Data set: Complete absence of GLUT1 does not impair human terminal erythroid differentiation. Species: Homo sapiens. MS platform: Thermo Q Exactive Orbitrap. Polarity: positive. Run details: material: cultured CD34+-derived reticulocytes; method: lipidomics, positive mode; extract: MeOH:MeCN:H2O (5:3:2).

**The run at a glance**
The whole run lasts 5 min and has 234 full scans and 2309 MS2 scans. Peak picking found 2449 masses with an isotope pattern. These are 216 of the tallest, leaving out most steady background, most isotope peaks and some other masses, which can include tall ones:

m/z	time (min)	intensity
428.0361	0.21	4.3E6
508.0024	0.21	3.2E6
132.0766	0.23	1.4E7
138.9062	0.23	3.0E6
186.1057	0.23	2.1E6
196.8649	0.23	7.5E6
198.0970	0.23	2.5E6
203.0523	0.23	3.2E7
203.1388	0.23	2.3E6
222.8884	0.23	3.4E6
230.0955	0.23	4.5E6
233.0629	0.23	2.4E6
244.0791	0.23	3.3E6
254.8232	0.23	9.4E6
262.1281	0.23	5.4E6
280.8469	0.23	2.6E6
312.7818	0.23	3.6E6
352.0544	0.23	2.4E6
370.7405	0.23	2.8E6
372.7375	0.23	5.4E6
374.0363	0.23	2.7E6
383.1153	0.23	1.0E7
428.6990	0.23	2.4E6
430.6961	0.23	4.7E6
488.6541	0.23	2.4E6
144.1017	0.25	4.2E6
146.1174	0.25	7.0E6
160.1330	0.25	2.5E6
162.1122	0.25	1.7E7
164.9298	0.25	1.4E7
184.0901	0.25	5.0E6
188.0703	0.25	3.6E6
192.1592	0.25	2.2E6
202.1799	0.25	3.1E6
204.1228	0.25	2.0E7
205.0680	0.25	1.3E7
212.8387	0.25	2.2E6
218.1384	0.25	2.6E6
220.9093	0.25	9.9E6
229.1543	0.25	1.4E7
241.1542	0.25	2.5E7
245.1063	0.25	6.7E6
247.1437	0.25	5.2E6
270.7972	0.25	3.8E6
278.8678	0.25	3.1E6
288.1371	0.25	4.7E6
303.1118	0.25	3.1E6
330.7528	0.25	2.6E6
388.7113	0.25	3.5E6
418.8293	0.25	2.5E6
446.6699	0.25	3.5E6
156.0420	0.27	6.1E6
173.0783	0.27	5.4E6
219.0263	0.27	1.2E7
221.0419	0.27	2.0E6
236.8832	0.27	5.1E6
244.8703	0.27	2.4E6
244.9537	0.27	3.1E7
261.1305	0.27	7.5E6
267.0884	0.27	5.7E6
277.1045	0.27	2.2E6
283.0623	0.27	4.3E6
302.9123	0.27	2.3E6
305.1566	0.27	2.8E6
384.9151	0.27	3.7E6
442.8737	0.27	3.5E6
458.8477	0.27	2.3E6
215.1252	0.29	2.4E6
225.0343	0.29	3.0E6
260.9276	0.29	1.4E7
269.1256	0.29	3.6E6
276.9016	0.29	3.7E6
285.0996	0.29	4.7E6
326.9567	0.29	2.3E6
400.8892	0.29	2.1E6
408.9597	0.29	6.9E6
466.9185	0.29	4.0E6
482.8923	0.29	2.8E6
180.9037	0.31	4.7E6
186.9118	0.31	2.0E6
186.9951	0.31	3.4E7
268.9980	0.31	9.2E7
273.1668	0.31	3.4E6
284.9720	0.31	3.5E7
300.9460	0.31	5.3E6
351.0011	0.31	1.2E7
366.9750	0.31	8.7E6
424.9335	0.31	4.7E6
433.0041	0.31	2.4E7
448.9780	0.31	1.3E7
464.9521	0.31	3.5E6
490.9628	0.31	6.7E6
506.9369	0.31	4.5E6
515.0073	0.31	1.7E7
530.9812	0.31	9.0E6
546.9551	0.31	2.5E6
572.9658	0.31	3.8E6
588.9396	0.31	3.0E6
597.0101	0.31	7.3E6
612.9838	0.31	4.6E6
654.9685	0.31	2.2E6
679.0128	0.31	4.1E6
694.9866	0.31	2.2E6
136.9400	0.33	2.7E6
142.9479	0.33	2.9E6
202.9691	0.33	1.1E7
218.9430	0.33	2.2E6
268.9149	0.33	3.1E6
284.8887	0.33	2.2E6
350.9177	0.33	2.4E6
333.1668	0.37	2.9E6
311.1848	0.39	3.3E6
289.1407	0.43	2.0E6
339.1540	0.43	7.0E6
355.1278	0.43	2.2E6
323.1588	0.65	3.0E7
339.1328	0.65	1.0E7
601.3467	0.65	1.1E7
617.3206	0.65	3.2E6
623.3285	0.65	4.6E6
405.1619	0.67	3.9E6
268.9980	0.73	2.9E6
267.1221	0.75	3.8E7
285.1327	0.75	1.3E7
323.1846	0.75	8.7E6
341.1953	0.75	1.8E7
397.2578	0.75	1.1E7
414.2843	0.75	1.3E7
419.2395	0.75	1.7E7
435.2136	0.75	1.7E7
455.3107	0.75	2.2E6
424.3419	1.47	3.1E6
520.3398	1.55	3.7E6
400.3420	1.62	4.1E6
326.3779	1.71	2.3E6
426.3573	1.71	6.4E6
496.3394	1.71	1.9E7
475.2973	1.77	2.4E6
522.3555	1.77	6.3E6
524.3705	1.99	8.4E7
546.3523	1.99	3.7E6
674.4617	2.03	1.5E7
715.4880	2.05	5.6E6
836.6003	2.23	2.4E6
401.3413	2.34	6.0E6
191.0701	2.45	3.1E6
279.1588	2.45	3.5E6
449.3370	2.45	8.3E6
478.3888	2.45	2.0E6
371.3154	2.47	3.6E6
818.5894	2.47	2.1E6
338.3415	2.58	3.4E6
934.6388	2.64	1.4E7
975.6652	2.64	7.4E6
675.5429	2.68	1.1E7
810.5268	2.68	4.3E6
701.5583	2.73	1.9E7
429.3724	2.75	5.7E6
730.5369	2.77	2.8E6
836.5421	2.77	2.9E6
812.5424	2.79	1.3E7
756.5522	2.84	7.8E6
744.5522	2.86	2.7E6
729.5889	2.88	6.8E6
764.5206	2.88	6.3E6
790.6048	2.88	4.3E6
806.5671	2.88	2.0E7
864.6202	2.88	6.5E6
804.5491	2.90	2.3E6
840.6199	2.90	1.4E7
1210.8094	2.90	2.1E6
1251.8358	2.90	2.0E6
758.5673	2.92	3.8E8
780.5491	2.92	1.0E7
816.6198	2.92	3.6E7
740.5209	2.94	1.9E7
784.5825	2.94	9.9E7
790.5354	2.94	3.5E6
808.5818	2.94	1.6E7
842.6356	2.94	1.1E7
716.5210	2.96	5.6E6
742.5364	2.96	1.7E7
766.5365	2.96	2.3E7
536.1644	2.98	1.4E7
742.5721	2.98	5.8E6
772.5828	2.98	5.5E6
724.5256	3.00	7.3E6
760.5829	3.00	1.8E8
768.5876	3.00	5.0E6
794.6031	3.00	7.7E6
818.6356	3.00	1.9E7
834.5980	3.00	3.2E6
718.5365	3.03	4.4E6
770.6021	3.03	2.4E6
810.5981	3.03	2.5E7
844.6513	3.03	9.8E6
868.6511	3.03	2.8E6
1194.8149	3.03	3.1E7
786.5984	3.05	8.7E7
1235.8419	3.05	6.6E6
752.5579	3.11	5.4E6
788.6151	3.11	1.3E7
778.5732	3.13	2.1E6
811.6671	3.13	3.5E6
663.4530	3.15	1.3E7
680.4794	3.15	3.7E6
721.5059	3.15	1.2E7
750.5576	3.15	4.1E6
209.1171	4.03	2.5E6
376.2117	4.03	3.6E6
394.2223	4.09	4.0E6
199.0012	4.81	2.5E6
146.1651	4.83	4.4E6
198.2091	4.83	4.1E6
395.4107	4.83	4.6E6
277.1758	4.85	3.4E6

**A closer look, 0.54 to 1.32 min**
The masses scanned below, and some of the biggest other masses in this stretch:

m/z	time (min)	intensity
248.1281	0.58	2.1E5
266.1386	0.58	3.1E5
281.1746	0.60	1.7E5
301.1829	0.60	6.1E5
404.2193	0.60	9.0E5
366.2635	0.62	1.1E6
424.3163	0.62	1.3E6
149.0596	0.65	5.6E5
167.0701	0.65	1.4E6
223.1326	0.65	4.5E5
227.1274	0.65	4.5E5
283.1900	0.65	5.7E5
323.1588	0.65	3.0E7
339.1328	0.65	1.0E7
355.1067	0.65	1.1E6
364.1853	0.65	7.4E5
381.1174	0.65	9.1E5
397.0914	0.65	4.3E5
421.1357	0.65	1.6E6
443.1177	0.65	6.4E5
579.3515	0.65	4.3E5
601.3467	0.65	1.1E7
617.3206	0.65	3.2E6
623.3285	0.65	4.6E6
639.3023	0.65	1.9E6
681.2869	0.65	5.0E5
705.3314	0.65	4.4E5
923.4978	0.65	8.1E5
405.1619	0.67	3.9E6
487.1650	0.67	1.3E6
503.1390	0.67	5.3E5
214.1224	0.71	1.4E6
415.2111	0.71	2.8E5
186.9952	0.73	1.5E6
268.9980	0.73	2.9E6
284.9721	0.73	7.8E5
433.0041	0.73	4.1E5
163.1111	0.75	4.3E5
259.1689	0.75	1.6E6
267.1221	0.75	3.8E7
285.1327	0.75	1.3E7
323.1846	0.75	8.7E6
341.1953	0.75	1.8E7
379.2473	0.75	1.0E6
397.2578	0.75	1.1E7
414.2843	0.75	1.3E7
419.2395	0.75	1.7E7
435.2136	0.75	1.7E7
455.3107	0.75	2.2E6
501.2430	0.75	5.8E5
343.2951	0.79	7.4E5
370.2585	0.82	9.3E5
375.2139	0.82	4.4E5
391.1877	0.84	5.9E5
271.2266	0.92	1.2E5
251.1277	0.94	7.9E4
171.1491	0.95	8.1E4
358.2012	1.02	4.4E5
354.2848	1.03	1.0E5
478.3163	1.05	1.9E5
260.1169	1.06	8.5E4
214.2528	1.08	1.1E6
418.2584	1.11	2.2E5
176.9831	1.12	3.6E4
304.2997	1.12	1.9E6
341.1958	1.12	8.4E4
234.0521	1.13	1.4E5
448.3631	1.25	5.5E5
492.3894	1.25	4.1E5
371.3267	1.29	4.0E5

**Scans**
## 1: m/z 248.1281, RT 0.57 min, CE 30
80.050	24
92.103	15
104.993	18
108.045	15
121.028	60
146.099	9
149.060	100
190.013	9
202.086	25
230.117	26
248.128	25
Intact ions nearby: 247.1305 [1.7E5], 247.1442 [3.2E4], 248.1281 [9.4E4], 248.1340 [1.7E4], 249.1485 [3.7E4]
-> Composition C14H18NO3+; not identified further. (p = 0.99).
Peak formulas, by exact mass:
  80.050 = C5H6N+
  108.045 = C6H6NO+
  121.028 = C7H5O2+
  149.060 = C9H9O2+ (loss of C5H9NO)
  248.128 = precursor

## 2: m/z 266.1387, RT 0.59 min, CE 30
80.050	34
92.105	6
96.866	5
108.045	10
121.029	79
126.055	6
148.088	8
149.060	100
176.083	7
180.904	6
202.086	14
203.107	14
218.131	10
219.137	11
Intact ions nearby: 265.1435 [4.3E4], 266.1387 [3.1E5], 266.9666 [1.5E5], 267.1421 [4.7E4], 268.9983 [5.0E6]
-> Composition C14H20NO4+; not identified further. (p = 0.99).
Peak formulas, by exact mass:
  80.050 = C5H6N+
  108.045 = C6H6NO+
  121.029 = C7H5O2+
  126.055 = C6H8NO2+
  149.060 = C9H9O2+
  202.086 = C12H12NO2+
  203.107 = C13H15O2+ (loss of CH5NO2)

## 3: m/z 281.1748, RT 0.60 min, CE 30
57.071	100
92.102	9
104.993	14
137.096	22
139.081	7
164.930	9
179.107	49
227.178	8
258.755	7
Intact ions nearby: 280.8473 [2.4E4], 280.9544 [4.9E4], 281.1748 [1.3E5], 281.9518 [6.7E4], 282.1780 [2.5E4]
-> C16H25O4+; most likely C16H24O4 as [M+H]+. No structure assigned. (p = 0.83).
Peak formulas, by exact mass:
  57.071 = C4H9+
  137.096 = C9H13O+
  179.107 = C11H15O2+
Ranked candidates for C16H24O4 [M+H]+:
  0.10 CCC(C)C(=O)OC12CC3CC(C)(CC(C1)C(=O)O3)C2
  0.90 none of these

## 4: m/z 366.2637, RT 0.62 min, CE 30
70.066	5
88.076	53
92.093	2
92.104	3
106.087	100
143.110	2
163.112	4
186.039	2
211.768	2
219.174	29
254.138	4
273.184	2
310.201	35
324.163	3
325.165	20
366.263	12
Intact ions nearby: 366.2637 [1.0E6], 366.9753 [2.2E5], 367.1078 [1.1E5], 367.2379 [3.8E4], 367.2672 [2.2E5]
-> C21H36NO4+; most likely C21H35NO4 as [M+H]+. No structure assigned. (p = 0.95).
Peak formulas, by exact mass:
  70.066 = C4H8N+
  88.076 = C4H10NO+
  106.087 = C4H12NO2+
  163.112 = C11H15O+
  219.174 = C15H23O+
  366.263 = precursor
Ranked candidates for C21H35NO4 [M+H]+:
  0.46 CC(C)(C)c1cc(CCC(=O)N(CCO)CCO)cc(C(C)(C)C)c1O
  0.54 none of these

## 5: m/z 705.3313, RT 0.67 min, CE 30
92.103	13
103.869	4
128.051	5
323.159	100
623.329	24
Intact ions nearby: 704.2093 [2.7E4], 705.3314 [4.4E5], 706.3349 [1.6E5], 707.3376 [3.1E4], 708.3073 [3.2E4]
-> Formula: undetermined. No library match.

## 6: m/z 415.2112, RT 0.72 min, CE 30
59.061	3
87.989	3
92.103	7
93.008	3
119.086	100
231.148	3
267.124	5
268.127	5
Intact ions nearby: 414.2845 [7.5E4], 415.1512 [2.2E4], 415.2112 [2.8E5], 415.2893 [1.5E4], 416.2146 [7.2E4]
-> Composition C24H31O6+; not identified further. (p = 0.91).
Peak formulas, by exact mass:
  119.086 = C9H11+
  267.124 = C14H19O5+
Ranked candidates:
  0.38 Schizandrin, COc1cc2c(c(OC)c1OC)-c1c(cc(OC)c(OC)c1OC)CC(C)(O)C(C)C2 as [M+H-H2O]+
  0.06 Dimethyldibenzylidene sorbitol, Cc1ccc(C2OC3COC(c4ccc(C)c(C)c4)OC3C(C(O)CO)O2)cc1C as [M+H]+
  0.56 none of these

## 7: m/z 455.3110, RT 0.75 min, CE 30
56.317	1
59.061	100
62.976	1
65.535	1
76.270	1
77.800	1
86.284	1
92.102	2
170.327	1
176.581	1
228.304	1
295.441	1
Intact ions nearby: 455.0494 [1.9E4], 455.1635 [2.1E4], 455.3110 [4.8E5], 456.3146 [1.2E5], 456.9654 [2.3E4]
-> Composition C24H43N2O6+; not identified further. Another ion of the same compound would help confirm this. (p = 0.97).
Peak formulas, by exact mass:
  59.061 = C2H7N2+

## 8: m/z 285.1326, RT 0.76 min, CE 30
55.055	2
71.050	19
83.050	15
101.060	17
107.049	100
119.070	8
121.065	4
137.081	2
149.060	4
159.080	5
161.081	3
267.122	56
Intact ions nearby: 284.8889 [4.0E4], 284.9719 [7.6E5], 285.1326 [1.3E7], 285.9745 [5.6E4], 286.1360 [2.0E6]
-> C14H21O6+; most likely C14H20O6 as [M+H]+. No structure assigned. (p = 1.00).
Peak formulas, by exact mass:
  71.050 = C4H7O+
  83.050 = C5H7O+
  101.060 = C5H9O2+
  107.049 = C7H7O+
  119.070 = C5H11O3+
  149.060 = C9H9O2+
  159.080 = C11H11O+
Ranked candidates for C14H20O6 [M+H]+:
  0.18 O=C(CCc1ccc(O)cc1)OCC(CO)(CO)CO (in silico)
  0.82 none of these

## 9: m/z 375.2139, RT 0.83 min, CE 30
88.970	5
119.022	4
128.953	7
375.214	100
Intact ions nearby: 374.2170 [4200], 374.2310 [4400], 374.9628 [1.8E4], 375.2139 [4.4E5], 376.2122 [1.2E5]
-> Composition C20H32NaO5+; not identified further. Another ion of the same compound would help confirm this.

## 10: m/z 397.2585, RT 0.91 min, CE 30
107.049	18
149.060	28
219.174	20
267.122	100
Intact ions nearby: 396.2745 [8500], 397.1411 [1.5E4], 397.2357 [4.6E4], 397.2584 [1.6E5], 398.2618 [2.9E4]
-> Tentative composition C22H37O6+.

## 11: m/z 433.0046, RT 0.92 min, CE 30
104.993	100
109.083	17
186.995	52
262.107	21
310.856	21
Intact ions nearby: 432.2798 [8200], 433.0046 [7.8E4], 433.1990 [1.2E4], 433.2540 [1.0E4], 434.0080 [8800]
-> Reads as salt cluster ion (C10H15O10Na6+). A better scan would help confirm this. (p = 0.85)

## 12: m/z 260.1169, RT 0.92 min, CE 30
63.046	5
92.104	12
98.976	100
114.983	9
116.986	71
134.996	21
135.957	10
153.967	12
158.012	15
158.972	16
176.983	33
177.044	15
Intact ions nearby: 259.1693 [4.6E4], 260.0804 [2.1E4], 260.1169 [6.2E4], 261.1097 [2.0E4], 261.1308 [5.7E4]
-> Reads as calcium adduct ion (CaC10H22NO4+). (p = 0.93)

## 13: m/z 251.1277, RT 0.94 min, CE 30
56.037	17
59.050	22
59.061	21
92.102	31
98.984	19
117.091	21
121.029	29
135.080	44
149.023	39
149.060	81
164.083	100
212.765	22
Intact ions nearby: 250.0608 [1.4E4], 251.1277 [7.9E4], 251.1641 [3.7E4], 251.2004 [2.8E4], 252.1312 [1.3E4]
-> Composition C14H19O4+; not identified further. (p = 0.96).
Peak formulas, by exact mass:
  59.050 = C3H7O+
  117.091 = C6H13O2+
  121.029 = C7H5O2+
  135.080 = C9H11O+
  149.023 = C8H5O3+
  149.060 = C9H9O2+
  164.083 = C10H12O2+•

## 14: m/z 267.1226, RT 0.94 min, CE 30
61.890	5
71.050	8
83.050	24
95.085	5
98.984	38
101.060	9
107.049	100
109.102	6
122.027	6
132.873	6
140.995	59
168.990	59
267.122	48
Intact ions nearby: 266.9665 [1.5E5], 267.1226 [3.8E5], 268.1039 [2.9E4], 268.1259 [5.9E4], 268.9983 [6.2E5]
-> Appears at about the same time as scan 8, and the two masses fit one molecule, C14H20O6, as [M+H]+ there and [M+H-H2O]+ here. That would make the ion C14H19O5+.

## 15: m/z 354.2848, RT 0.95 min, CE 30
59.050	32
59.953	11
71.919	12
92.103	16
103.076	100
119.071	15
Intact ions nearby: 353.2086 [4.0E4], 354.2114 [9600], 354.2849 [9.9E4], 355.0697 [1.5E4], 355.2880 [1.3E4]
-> C17H40NO6+; most likely C17H36O6 as [M+NH4]+. No structure assigned. (p = 0.90). Likely class: Organooxygen compounds.
Peak formulas, by exact mass:
  59.050 = C3H7O+
  103.076 = C5H11O2+
  119.071 = C5H11O3+
Ranked candidates for C17H36O6 [M+NH4]+:
  0.26 CCCCOCCOCCOCOCCOCCOCCCC
  0.74 none of these

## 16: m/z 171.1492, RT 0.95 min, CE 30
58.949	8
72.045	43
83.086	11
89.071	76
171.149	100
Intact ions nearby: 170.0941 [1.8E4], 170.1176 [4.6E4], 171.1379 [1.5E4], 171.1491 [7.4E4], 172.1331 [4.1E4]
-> C9H19N2O+; most likely C9H18N2O as [M+H]+. No structure assigned. (p = 0.90).
Peak formulas, by exact mass:
  72.045 = C3H6NO+ (loss of C6H13N)
  83.086 = C6H11+ (loss of C3H8N2O)
  89.071 = C3H9N2O+ (loss of C6H10)
  171.149 = precursor
Ranked candidates for C9H18N2O [M+H]+:
  0.14 3-Cyclohexyl-1,1-dimethylurea, CN(C)C(=O)NC1CCCCC1
  0.86 none of these

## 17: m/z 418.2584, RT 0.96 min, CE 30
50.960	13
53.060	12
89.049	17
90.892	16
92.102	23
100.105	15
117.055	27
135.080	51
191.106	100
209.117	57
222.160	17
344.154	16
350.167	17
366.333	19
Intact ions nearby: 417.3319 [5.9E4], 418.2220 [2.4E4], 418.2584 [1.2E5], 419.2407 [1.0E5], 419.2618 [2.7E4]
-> Tentative composition C24H36NO5+. A better scan would help confirm this.

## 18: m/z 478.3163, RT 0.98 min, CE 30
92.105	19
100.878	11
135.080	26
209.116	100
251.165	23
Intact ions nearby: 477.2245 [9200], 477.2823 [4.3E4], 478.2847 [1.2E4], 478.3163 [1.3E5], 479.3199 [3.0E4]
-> Tentative composition C27H44NO6+. A better scan would help confirm this.

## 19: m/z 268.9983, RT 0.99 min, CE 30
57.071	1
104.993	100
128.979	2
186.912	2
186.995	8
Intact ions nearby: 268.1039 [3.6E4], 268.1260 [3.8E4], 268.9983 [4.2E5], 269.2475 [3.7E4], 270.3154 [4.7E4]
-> Reads as salt cluster ion (C6H9O6Na4+). (p = 0.97)

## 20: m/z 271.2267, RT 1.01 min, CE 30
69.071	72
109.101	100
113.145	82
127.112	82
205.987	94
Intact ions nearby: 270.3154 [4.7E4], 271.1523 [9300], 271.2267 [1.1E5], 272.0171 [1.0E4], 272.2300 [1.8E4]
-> Tentative composition C16H31O3+. (p = 0.89).
Peak formulas, by exact mass:
  69.071 = C5H9+
  109.101 = C8H13+
  127.112 = C8H15O+
Ranked candidates for C16H30O3 [M+H]+:
  0.14 Octanoic anhydride, CCCCCCCC(=O)OC(=O)CCCCCCC
  0.07 2-[3-[4-(oxolan-2-yl)butan-2-yloxy]butyl]oxolane, CC(CCC1CCCO1)OC(C)CCC1CCCO1
  0.03 4-(oxolan-2-yl)butan-2-yl octanoate, CCCCCCCC(=O)OC(C)CCC1CCCO1
  0.03 9-Oxohexadecanoic acid, CCCCCCCC(=O)CCCCCCCC(=O)O
  0.73 none of these

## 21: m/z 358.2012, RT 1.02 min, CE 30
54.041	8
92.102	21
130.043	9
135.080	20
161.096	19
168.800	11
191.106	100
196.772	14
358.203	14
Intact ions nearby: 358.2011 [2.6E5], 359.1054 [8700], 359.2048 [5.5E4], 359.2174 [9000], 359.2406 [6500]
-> Composition C21H28NO4+; not identified further. A better scan would help confirm this.

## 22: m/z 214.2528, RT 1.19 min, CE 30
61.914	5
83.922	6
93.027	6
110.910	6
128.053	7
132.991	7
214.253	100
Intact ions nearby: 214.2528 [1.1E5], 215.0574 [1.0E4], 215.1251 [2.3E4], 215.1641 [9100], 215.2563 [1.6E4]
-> Tentative composition C14H32N+.

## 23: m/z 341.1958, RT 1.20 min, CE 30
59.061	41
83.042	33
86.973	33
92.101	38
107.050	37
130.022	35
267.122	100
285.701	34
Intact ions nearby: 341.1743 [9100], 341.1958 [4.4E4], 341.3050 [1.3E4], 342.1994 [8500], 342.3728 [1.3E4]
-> Tentative composition C18H29O6+. Some main peaks are unassigned, so the spectrum may be mixed. The spectrum may be mixed.

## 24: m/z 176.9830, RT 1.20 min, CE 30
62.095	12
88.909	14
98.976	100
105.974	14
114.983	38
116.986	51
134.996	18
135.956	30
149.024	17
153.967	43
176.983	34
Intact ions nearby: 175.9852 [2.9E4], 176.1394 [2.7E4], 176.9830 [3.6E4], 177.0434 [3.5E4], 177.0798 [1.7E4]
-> Likely inorganic or metal-containing ion. (p = 0.80) The spectrum may be mixed.

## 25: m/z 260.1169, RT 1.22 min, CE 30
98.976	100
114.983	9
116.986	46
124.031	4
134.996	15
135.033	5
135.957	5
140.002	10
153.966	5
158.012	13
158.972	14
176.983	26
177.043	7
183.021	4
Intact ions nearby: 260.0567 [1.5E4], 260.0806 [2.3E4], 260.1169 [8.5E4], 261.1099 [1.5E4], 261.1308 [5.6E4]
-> Reads as calcium adduct ion (CaC10H22NO4+). (p = 0.93)

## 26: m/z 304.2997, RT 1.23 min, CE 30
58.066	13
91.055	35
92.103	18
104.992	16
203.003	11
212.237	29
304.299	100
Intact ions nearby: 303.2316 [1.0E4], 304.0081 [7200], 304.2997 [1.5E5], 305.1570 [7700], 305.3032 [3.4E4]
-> Composition C21H38N+; not identified further.

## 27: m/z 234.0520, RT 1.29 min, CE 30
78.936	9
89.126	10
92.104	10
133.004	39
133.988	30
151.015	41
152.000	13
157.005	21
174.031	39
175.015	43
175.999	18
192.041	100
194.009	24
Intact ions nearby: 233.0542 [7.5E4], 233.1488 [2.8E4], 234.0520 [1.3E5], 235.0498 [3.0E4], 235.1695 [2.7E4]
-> Precursor loses C2H2O to 192.041, C2H4O2 to 174.031. Formula: undetermined. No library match.

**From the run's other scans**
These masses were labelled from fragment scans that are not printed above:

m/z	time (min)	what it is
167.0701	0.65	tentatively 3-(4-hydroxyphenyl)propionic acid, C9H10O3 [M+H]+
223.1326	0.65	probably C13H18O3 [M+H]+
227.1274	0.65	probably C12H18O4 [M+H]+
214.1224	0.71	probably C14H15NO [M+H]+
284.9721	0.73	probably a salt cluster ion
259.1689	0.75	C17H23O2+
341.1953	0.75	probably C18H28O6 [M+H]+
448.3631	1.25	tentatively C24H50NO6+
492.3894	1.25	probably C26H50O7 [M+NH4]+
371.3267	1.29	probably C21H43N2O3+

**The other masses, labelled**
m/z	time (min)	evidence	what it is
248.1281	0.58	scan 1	C14H18NO3+
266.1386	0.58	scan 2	C14H20NO4+
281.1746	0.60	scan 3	probably C16H24O4 [M+H]+
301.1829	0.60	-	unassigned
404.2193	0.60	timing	probably [M+K]+ of the molecule that gives 366.2635 (C21H35NO4)
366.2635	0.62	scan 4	probably C21H35NO4 [M+H]+
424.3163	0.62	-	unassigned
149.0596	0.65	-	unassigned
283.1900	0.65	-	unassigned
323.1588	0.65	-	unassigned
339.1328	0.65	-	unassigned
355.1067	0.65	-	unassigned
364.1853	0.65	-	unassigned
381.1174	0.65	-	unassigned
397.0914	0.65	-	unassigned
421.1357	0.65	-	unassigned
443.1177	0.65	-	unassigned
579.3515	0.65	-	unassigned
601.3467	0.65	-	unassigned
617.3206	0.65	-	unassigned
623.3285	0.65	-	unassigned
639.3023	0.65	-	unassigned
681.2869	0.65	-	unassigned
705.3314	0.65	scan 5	unassigned
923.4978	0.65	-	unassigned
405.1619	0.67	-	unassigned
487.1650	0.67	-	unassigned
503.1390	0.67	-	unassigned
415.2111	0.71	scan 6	C24H31O6+
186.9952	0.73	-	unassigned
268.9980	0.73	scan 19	probably a salt cluster ion
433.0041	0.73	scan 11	probably a salt cluster ion
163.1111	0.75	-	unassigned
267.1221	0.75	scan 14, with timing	probably [M+H-H2O]+ of the molecule that gives 285.1327 (C14H20O6)
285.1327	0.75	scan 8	probably C14H20O6 [M+H]+
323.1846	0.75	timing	probably [M+H-H2O]+ of the molecule that gives 341.1953 (C18H28O6)
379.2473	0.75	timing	probably [M+H-H2O]+ of the molecule that gives 397.2578 (tentatively C22H36O6)
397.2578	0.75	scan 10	tentatively C22H37O6+, which with 419.2395, 414.2843, 435.2136 and 379.2473 fits [M+H]+ of C22H36O6
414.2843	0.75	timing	probably [M+NH4]+ of the molecule that gives 397.2578 (tentatively C22H36O6)
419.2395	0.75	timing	probably [M+Na]+ of the molecule that gives 397.2578 (tentatively C22H36O6)
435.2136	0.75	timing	probably [M+K]+ of the molecule that gives 397.2578 (tentatively C22H36O6)
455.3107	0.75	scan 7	probably C24H43N2O6+
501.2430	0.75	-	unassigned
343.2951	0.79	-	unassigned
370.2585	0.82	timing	probably [M+NH4]+ of the molecule that gives 375.2139 (C20H32O5)
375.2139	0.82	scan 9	probably C20H32NaO5+, which with 370.2585 and 391.1877 fits [M+Na]+ of C20H32O5
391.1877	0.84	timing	probably [M+K]+ of the molecule that gives 375.2139 (C20H32O5)
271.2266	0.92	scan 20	tentatively C16H31O3+
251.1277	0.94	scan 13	C14H19O4+
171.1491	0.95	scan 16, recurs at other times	probably C9H18N2O [M+H]+ (perhaps background, or a peak's tail)
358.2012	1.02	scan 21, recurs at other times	probably C21H28NO4+ (perhaps background, or a peak's tail)
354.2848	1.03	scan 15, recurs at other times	probably C17H36O6 [M+NH4]+ (perhaps background, or a peak's tail)
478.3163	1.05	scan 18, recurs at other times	tentatively C27H44NO6+ (perhaps background, or a peak's tail)
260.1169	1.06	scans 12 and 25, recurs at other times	probably a calcium adduct ion (perhaps background, or a peak's tail)
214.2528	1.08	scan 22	tentatively C14H32N+
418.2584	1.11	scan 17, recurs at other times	tentatively C24H36NO5+ (perhaps background, or a peak's tail)
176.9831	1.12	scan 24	probably an inorganic or metal-containing ion
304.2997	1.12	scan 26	probably C21H38N+
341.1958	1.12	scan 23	tentatively C18H29O6+ (the spectrum may be mixed)
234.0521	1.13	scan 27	unassigned

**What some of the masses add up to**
- At 0.62 min, 2 masses probably come from one molecule, C21H35NO4: 366.2635 [M+H]+ and 404.2193 [M+K]+.
- At 0.75 min, 2 masses probably come from one molecule, C14H20O6: 285.1327 [M+H]+ and 267.1221 [M+H-H2O]+.
- At 0.75 min, 2 masses probably come from one molecule, C18H28O6: 341.1953 [M+H]+ and 323.1846 [M+H-H2O]+.
- At 0.75 min, 5 masses probably come from one molecule, C22H36O6: 397.2578 [M+H]+, 419.2395 [M+Na]+, 414.2843 [M+NH4]+, 435.2136 [M+K]+ and 379.2473 [M+H-H2O]+.
- At 0.82 min, 3 masses probably come from one molecule, C20H32O5: 375.2139 [M+Na]+, 370.2585 [M+NH4]+ and 391.1877 [M+K]+.